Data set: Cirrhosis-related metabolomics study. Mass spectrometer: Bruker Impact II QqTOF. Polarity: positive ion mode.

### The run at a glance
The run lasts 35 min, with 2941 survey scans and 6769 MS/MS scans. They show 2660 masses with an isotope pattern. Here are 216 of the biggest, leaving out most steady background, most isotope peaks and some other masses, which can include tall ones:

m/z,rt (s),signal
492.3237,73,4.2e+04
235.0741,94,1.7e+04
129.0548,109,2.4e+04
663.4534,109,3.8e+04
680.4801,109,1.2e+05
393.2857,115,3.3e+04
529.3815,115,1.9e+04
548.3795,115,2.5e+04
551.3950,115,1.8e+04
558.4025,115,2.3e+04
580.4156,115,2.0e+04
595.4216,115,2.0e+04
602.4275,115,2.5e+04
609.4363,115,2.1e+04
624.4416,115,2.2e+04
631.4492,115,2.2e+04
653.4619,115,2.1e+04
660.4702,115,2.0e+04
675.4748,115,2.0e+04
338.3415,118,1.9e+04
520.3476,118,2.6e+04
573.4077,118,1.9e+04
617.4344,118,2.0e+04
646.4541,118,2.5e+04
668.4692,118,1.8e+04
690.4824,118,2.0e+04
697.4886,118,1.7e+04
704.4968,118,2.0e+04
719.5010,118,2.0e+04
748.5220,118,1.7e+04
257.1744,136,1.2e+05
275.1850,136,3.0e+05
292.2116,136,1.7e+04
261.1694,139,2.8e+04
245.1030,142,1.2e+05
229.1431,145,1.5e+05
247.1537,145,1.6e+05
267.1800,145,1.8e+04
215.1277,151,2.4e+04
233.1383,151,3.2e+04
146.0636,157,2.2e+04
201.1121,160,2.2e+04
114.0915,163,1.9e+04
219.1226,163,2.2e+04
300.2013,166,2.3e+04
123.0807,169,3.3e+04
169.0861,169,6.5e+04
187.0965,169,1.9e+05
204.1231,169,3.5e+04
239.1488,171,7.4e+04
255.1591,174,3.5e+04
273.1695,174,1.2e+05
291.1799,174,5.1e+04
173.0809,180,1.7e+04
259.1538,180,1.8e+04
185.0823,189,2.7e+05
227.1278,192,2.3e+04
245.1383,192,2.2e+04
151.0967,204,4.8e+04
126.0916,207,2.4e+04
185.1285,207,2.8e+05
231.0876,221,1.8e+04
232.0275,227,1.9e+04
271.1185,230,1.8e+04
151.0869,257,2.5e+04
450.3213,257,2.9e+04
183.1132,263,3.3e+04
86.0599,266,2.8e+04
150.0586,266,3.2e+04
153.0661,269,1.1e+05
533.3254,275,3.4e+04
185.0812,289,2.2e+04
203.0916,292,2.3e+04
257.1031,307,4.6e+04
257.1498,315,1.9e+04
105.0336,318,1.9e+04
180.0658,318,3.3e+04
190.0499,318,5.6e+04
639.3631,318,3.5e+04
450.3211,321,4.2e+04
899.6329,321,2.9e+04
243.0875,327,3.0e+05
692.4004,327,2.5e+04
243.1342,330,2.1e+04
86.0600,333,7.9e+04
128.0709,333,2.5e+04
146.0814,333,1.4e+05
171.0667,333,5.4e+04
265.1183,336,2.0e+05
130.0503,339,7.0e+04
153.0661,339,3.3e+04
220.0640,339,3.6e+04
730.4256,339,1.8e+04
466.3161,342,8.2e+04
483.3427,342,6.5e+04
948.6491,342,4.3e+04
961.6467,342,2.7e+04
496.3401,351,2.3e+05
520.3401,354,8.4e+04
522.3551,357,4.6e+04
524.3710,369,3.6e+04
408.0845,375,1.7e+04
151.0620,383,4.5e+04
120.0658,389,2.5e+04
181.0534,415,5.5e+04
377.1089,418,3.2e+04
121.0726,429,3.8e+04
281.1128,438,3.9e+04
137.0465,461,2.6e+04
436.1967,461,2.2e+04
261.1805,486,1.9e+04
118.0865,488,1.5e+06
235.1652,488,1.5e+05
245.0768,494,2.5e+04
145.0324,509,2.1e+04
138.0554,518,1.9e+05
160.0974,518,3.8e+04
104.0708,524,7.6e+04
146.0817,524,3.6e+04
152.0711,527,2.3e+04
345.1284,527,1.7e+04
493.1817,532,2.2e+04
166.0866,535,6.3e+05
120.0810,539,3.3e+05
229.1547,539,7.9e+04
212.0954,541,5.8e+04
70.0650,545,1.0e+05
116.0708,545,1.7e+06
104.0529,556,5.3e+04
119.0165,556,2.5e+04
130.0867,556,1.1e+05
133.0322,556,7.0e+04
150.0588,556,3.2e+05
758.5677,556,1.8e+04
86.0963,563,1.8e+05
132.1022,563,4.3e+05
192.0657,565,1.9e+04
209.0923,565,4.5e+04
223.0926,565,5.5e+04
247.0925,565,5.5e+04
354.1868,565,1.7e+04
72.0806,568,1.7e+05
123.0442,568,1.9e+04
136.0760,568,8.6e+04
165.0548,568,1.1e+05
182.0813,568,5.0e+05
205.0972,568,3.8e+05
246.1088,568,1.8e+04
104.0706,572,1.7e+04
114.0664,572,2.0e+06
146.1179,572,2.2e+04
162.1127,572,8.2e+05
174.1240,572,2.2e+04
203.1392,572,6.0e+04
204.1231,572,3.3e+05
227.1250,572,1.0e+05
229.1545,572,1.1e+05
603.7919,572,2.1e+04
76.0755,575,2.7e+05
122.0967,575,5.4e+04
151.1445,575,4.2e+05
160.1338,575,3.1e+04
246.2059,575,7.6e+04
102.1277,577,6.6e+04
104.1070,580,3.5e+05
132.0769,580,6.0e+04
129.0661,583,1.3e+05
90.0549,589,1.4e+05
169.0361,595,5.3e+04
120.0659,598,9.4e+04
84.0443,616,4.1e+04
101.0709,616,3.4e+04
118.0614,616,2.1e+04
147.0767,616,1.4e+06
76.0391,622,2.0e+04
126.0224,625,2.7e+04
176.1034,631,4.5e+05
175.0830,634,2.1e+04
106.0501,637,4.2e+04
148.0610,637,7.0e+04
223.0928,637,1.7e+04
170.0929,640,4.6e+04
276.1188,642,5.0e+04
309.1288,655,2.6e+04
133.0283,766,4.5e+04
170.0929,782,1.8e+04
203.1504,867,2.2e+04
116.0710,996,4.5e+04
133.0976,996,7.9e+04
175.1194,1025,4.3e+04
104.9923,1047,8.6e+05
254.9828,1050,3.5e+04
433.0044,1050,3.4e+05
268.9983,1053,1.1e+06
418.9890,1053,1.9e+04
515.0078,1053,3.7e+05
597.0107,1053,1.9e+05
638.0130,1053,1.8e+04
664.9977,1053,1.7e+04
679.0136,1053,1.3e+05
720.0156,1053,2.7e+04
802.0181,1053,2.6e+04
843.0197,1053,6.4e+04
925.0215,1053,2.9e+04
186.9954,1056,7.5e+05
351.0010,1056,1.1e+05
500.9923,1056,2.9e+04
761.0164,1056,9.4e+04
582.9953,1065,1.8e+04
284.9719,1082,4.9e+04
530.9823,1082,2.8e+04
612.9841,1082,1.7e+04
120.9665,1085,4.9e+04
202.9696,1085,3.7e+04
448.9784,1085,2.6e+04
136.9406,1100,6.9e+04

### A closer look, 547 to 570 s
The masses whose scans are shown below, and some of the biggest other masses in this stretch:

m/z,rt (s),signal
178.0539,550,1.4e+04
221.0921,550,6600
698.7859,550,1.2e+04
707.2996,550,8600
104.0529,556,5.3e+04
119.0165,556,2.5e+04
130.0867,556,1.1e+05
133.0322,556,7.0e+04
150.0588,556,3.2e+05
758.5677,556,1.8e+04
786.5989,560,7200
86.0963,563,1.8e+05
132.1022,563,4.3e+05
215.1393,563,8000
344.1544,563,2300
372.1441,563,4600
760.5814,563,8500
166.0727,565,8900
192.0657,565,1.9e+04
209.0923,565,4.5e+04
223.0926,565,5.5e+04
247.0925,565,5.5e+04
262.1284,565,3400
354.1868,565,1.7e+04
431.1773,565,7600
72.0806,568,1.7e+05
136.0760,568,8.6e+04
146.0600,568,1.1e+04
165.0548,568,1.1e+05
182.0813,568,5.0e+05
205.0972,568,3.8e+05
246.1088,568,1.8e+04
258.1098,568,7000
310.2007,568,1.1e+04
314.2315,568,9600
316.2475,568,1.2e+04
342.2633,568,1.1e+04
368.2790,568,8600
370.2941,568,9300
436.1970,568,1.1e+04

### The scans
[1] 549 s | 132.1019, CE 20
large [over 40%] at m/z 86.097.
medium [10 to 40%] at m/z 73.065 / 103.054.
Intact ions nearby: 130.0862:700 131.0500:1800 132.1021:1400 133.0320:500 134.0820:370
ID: Ion C6H14NO2+, likely [M+H]+ of C6H13NO2; structure open. Estimated probability 0.85. Likely class: Carboxylic acids and derivatives.
Candidates for C6H13NO2 [M+H]+, with the chance of each: Isoleucine, CCC(C)C(N)C(=O)O 27% | Leucine, CC(C)CC(N)C(=O)O 6% | something else 67%
Assigned peaks: 86.097: C5H12N+ loss of CH2O2 | 73.065: C4H9O+ loss of C2H5NO

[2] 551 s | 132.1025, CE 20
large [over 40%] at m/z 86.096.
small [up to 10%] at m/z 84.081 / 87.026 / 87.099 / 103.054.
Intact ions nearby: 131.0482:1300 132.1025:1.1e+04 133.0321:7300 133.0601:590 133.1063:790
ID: [M+H]+ of C6H13NO2; a weak lead is Leucine, CC(C)CC(N)C(=O)O or something close to it. Estimated probability 0.59. Likely class: Carboxylic acids and derivatives.
Assigned peaks: 86.096: C5H12N+ loss of CH2O2 | 84.081: C5H10N+ loss of CH4O2

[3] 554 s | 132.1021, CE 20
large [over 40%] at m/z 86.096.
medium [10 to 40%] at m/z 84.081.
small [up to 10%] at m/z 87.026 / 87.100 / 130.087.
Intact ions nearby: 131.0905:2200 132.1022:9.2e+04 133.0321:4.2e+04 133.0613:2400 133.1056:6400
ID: [M+H]+ of C6H13NO2; a weak lead is Leucine, CC(C)CC(N)C(=O)O or something close to it. Estimated probability 0.59. Likely class: Carboxylic acids and derivatives.
Assigned peaks: 86.096: C5H12N+ loss of CH2O2 | 84.081: C5H10N+ loss of CH4O2

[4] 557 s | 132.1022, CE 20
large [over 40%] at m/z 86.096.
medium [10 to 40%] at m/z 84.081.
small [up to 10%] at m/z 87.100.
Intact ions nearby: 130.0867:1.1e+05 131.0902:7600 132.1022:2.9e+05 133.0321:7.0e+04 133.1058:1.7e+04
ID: [M+H]+ of C6H13NO2; a weak lead is Leucine, CC(C)CC(N)C(=O)O or something close to it. Estimated probability 0.59. Likely class: Carboxylic acids and derivatives.
Assigned peaks: 86.096: C5H12N+ loss of CH2O2 | 84.081: C5H10N+ loss of CH4O2

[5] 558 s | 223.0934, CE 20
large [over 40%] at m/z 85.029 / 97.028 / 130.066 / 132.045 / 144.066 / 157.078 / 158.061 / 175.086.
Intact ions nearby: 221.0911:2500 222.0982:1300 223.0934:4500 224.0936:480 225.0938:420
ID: The ion is C7H15N2O6+. This scan alone may not settle the call. Some main peaks are unassigned, so the spectrum may be mixed.

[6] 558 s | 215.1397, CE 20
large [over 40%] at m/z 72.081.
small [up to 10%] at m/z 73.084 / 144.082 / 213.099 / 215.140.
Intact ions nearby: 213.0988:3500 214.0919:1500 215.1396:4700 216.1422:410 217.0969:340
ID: Tentative composition C10H19N2O3+. Estimated probability 0.73.
Assigned peaks: 215.140: C10H19N2O3+ (precursor) | 144.082: C10H10N+ | 72.081: C4H10N+ loss of C6H9NO3

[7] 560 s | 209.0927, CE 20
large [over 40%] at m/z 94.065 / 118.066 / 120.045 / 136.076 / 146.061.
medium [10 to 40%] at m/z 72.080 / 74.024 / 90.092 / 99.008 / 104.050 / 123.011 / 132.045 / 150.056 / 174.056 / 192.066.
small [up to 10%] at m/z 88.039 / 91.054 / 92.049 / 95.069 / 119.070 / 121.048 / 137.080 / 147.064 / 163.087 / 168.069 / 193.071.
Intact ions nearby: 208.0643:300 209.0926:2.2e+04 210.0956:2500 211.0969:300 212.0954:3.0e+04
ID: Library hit: Kynurenine; C10H12N2O3; [M+H]+; Nc1ccccc1C(=O)CC(N)C(=O)O.
Assigned peaks: 192.066: C10H10NO3+ loss of NH3 | 174.056: C10H8NO2+ loss of H2O + NH3 | 150.056: C8H8NO2+ loss of C2H5NO | 146.061: C9H8NO+ loss of CH5NO2 | 136.076: C8H10NO+ (*CC(=O)c1ccccc1N) | 132.045: C8H6NO+ loss of C2H7NO2 | 120.045: C7H6NO+ (*C(=O)c1ccccc1N) | 118.066: C8H8N+ loss of C2H5NO3 | 104.050: C7H6N+ loss of C3H7NO3 | 99.008: C4H3O3+ loss of C6H10N2 | 94.065: C6H8N+ (*c1ccccc1N) | 74.024: C2H4NO2+ loss of C8H9NO

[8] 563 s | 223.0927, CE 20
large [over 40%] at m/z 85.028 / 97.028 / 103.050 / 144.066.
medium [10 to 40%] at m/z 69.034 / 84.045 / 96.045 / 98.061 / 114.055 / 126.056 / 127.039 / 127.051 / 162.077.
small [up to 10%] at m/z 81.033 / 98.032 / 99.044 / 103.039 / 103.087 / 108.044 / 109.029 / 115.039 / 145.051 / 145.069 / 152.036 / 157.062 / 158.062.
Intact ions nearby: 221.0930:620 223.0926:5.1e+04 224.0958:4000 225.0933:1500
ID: Ion C7H15N2O6+, likely [M+H]+ of C7H14N2O6; structure open. Estimated probability 0.95.
Candidates for C7H14N2O6 [M+H]+, with the chance of each: NC(=O)NC1OC(CO)C(O)C(O)C1O 37% | something else 63%
Assigned peaks: 162.077: C6H12NO4+ loss of CH3NO2 | 157.062: C6H9N2O3+ | 152.036: C7H6NO3+ | 145.051: C6H9O4+ loss of CH6N2O2 | 144.066: C6H10NO3+ loss of CH5NO3 | 127.051: C5H7N2O2+ | 127.039: C6H7O3+ | 126.056: C6H8NO2+ | 115.039: C5H7O3+ loss of C2H8N2O3 | 114.055: C5H8NO2+ loss of C2H7NO4 | 109.029: C6H5O2+ | 108.044: C6H6NO+ | 103.087: C4H11N2O+ loss of C3H4O5 | 103.050: C3H7N2O2+ loss of C4H8O4 | 103.039: C4H7O3+ loss of C3H8N2O3 | 99.044: C5H7O2+ loss of C2H8N2O4 | 98.061: C5H8NO+ loss of C2H7NO5 | 97.028: C5H5O2+ | 96.045: C5H6NO+ | 85.028: C4H5O2+ loss of C3H10N2O4 | 84.045: C4H6NO+ loss of C3H9NO5 | 81.033: C5H5O+ | 69.034: C4H5O+ loss of C3H10N2O5

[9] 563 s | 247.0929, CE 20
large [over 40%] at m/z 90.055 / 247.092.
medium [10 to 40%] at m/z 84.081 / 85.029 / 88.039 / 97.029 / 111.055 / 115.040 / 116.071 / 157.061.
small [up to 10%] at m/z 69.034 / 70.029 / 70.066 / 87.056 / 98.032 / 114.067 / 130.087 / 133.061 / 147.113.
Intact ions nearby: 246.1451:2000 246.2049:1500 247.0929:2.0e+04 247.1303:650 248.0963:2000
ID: Tentatively 5,6-Dihydrouridine, O=C1CCN(C2OC(CO)C(O)C2O)C(=O)N1 (C9H14N2O6, [M+H]+). Estimated probability 0.69.
Candidates, with the chance of each: 5,6-Dihydrouridine, O=C1CCN(C2OC(CO)C(O)C2O)C(=O)N1 as [M+H]+ 69% | CC(NC(=O)NC1OC(CO)C(O)C1O)C(=O)O as [M+H-H2O]+ 19% | something else 12%
Assigned peaks: 247.092: C9H15N2O6+ (precursor) | 157.061: C6H9N2O3+ loss of C3H6O3 | 147.113: C6H15N2O2+ loss of C3O4 | 133.061: C4H9N2O3+ loss of C5H6O3 | 130.087: C6H12NO2+ loss of C3H3NO4 | 116.071: C5H10NO2+ loss of C4H5NO4 | 115.040: C5H7O3+ loss of C4H8N2O3 | 111.055: C5H7N2O+ loss of C4H8O5 | 97.029: C5H5O2+ loss of C4H10N2O4 | 90.055: C3H8NO2+ loss of C6H7NO4 | 88.039: C3H6NO2+ loss of C6H9NO4 | 87.056: C3H7N2O+ loss of C6H8O5 | 85.029: C4H5O2+ loss of C5H10N2O4 | 84.081: C5H10N+ loss of C4H5NO6 | 70.066: C4H8N+ loss of C5H7NO6 | 70.029: C3H4NO+ loss of C6H11NO5 | 69.034: C4H5O+ loss of C5H10N2O5

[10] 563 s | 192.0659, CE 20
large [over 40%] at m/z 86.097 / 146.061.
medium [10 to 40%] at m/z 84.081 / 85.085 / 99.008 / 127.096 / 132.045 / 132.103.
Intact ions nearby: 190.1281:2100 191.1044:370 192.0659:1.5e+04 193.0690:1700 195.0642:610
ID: Appears at about the same time as scan 7, and the two masses fit one molecule, C10H12N2O3, as [M+H]+ there and [M+H-NH3]+ here. The ion is then C10H10NO3+.

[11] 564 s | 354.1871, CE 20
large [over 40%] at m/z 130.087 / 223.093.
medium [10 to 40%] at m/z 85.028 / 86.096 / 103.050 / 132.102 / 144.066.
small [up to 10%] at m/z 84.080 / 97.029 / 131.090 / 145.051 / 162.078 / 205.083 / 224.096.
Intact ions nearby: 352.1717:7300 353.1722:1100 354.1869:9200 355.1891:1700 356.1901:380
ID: Low-mass fragments fit 86.096 C5H12N+, 84.080 C5H10N+. Possible markers: 86.096 (leucine or isoleucine immonium). Candidate ion formulas, none certain: C13H28N3O8+, score 0.10.

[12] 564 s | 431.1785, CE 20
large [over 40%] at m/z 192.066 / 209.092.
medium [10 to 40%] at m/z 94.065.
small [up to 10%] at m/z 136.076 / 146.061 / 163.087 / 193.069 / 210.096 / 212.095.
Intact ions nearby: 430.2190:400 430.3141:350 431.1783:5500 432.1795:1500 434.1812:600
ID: Candidate ion formulas, none certain: C20H28N2NaO7+, score 0.14.

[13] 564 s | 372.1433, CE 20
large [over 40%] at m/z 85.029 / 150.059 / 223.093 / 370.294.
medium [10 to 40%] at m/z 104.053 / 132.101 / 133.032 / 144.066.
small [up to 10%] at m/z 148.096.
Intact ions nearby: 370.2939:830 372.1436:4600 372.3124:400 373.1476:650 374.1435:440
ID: Tentative composition C15H27KNO7+. This ion alone may not settle the call. Some main peaks are unassigned, so the spectrum may be mixed.

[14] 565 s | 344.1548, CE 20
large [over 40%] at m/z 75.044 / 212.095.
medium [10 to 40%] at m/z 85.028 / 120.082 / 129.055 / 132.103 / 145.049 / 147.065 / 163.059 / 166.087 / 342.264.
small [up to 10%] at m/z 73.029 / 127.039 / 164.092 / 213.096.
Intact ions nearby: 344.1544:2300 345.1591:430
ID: Low-mass fragments fit 75.044 C3H7O2+, 73.029 C3H5O2+.

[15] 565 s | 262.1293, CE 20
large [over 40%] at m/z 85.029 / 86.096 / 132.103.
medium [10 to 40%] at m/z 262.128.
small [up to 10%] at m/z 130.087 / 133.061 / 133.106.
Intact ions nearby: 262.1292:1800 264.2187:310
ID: Tentative composition C11H20NO6+. Estimated probability 0.62.
Assigned peaks: 262.128: C11H20NO6+ (precursor) | 132.103: C6H14NO2+ loss of C5H6O4 | 130.087: C6H12NO2+ loss of C5H8O4 | 86.096: C5H12N+ loss of C6H8O6 | 85.029: C4H5O2+ loss of C7H15NO4

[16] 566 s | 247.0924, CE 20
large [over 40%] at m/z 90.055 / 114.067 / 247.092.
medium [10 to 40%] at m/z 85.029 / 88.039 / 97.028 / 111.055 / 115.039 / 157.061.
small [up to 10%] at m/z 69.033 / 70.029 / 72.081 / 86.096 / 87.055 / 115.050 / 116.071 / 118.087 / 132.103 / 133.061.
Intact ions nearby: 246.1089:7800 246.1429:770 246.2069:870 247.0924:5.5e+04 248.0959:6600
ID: Tentatively 5,6-Dihydrouridine, O=C1CCN(C2OC(CO)C(O)C2O)C(=O)N1 (C9H14N2O6, [M+H]+). This scan alone may not settle the call. Estimated probability 0.66.
Candidates, with the chance of each: 5,6-Dihydrouridine, O=C1CCN(C2OC(CO)C(O)C2O)C(=O)N1 as [M+H]+ 66% | CC(NC(=O)NC1OC(CO)C(O)C1O)C(=O)O as [M+H-H2O]+ 18% | something else 16%
Assigned peaks: 247.092: C9H15N2O6+ (precursor) | 157.061: C6H9N2O3+ loss of C3H6O3 | 133.061: C4H9N2O3+ loss of C5H6O3 | 132.103: C6H14NO2+ loss of C3HNO4 | 118.087: C5H12NO2+ loss of C4H3NO4 | 116.071: C5H10NO2+ loss of C4H5NO4 | 115.050: C4H7N2O2+ loss of C5H8O4 | 115.039: C5H7O3+ loss of C4H8N2O3 | 111.055: C5H7N2O+ loss of C4H8O5 | 97.028: C5H5O2+ loss of C4H10N2O4 | 90.055: C3H8NO2+ loss of C6H7NO4 | 88.039: C3H6NO2+ loss of C6H9NO4 | 87.055: C3H7N2O+ loss of C6H8O5 | 86.096: C5H12N+ loss of C4H3NO6 | 85.029: C4H5O2+ loss of C5H10N2O4 | 72.081: C4H10N+ loss of C5H5NO6 | 70.029: C3H4NO+ loss of C6H11NO5 | 69.033: C4H5O+ loss of C5H10N2O5

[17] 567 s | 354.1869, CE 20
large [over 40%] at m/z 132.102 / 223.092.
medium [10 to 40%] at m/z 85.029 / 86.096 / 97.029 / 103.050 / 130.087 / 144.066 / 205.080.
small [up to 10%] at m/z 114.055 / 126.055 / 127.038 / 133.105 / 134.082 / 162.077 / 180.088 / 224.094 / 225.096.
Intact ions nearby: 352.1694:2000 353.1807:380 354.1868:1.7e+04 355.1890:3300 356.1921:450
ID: Low-mass fragments fit 86.096 C5H12N+. Possible markers: 86.096 (leucine or isoleucine immonium). Candidate ion formulas, none certain: C13H28N3O8+, score 0.16.

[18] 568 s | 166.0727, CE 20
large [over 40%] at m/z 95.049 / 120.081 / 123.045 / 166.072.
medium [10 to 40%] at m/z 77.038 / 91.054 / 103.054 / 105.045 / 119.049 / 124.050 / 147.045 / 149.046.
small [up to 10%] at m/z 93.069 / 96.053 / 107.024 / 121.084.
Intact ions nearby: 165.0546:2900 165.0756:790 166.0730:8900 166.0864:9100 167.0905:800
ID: Ion C6H8N5O+, likely [M+H]+ of C6H7N5O; structure open. The spectrum may be mixed.

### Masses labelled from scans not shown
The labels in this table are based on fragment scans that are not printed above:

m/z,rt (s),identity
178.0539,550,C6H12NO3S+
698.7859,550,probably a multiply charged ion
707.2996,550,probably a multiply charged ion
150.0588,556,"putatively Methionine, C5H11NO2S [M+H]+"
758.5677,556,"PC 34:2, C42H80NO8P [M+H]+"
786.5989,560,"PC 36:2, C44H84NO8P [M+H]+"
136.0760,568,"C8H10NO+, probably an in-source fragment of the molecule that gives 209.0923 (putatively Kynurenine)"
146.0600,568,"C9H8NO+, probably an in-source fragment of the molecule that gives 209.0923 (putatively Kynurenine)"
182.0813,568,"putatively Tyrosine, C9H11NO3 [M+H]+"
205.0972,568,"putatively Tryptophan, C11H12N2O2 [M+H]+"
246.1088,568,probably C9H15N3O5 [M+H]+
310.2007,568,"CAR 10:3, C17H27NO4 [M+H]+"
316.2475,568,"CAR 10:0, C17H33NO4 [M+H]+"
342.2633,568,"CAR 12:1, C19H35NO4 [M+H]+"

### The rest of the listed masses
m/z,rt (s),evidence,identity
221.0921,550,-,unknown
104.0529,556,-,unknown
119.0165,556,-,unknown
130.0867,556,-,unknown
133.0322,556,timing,probably [M+H-NH3]+ of the molecule that gives 150.0588 (putatively Methionine)
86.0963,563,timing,probably an in-source fragment of the molecule that gives 132.1022 (tentatively Leucine or an isomer)
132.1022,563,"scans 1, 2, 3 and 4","tentatively Leucine or an isomer, C6H13NO2 [M+H]+"
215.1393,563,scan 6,tentatively C10H19N2O3+
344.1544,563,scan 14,unknown
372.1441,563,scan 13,tentatively C15H27KNO7+ (the spectrum may be mixed)
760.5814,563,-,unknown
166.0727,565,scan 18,probably C6H7N5O [M+H]+ (the spectrum may be mixed)
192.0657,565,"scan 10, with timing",probably [M+H-NH3]+ of the molecule that gives 209.0923 (putatively Kynurenine)
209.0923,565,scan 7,"putatively Kynurenine, C10H12N2O3 [M+H]+"
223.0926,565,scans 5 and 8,probably C7H14N2O6 [M+H]+
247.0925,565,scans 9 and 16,"tentatively 5,6-Dihydrouridine, C9H14N2O6 [M+H]+"
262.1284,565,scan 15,tentatively C11H20NO6+
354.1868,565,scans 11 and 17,unknown
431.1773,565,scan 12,unknown
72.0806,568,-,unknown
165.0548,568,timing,probably [M+H-NH3]+ of the molecule that gives 182.0813 (putatively Tyrosine)
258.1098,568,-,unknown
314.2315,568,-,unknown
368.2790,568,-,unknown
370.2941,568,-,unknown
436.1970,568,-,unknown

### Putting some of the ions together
- At 556 s, 2 masses probably come from one molecule, putatively Methionine (C5H11NO2S): 150.0588 [M+H]+ and 133.0322 [M+H-NH3]+.
- At 563 s, 2 masses probably come from one molecule, tentatively Leucine or an isomer (C6H13NO2): 132.1022 [M+H]+ and 86.0963 fragment.
- At 565 s, 4 masses probably come from one molecule, putatively Kynurenine (C10H12N2O3): 209.0923 [M+H]+, 192.0657 [M+H-NH3]+, 136.0760 fragment and 146.0600 fragment.
- At 568 s, 2 masses probably come from one molecule, putatively Tyrosine (C9H11NO3): 182.0813 [M+H]+ and 165.0548 [M+H-NH3]+.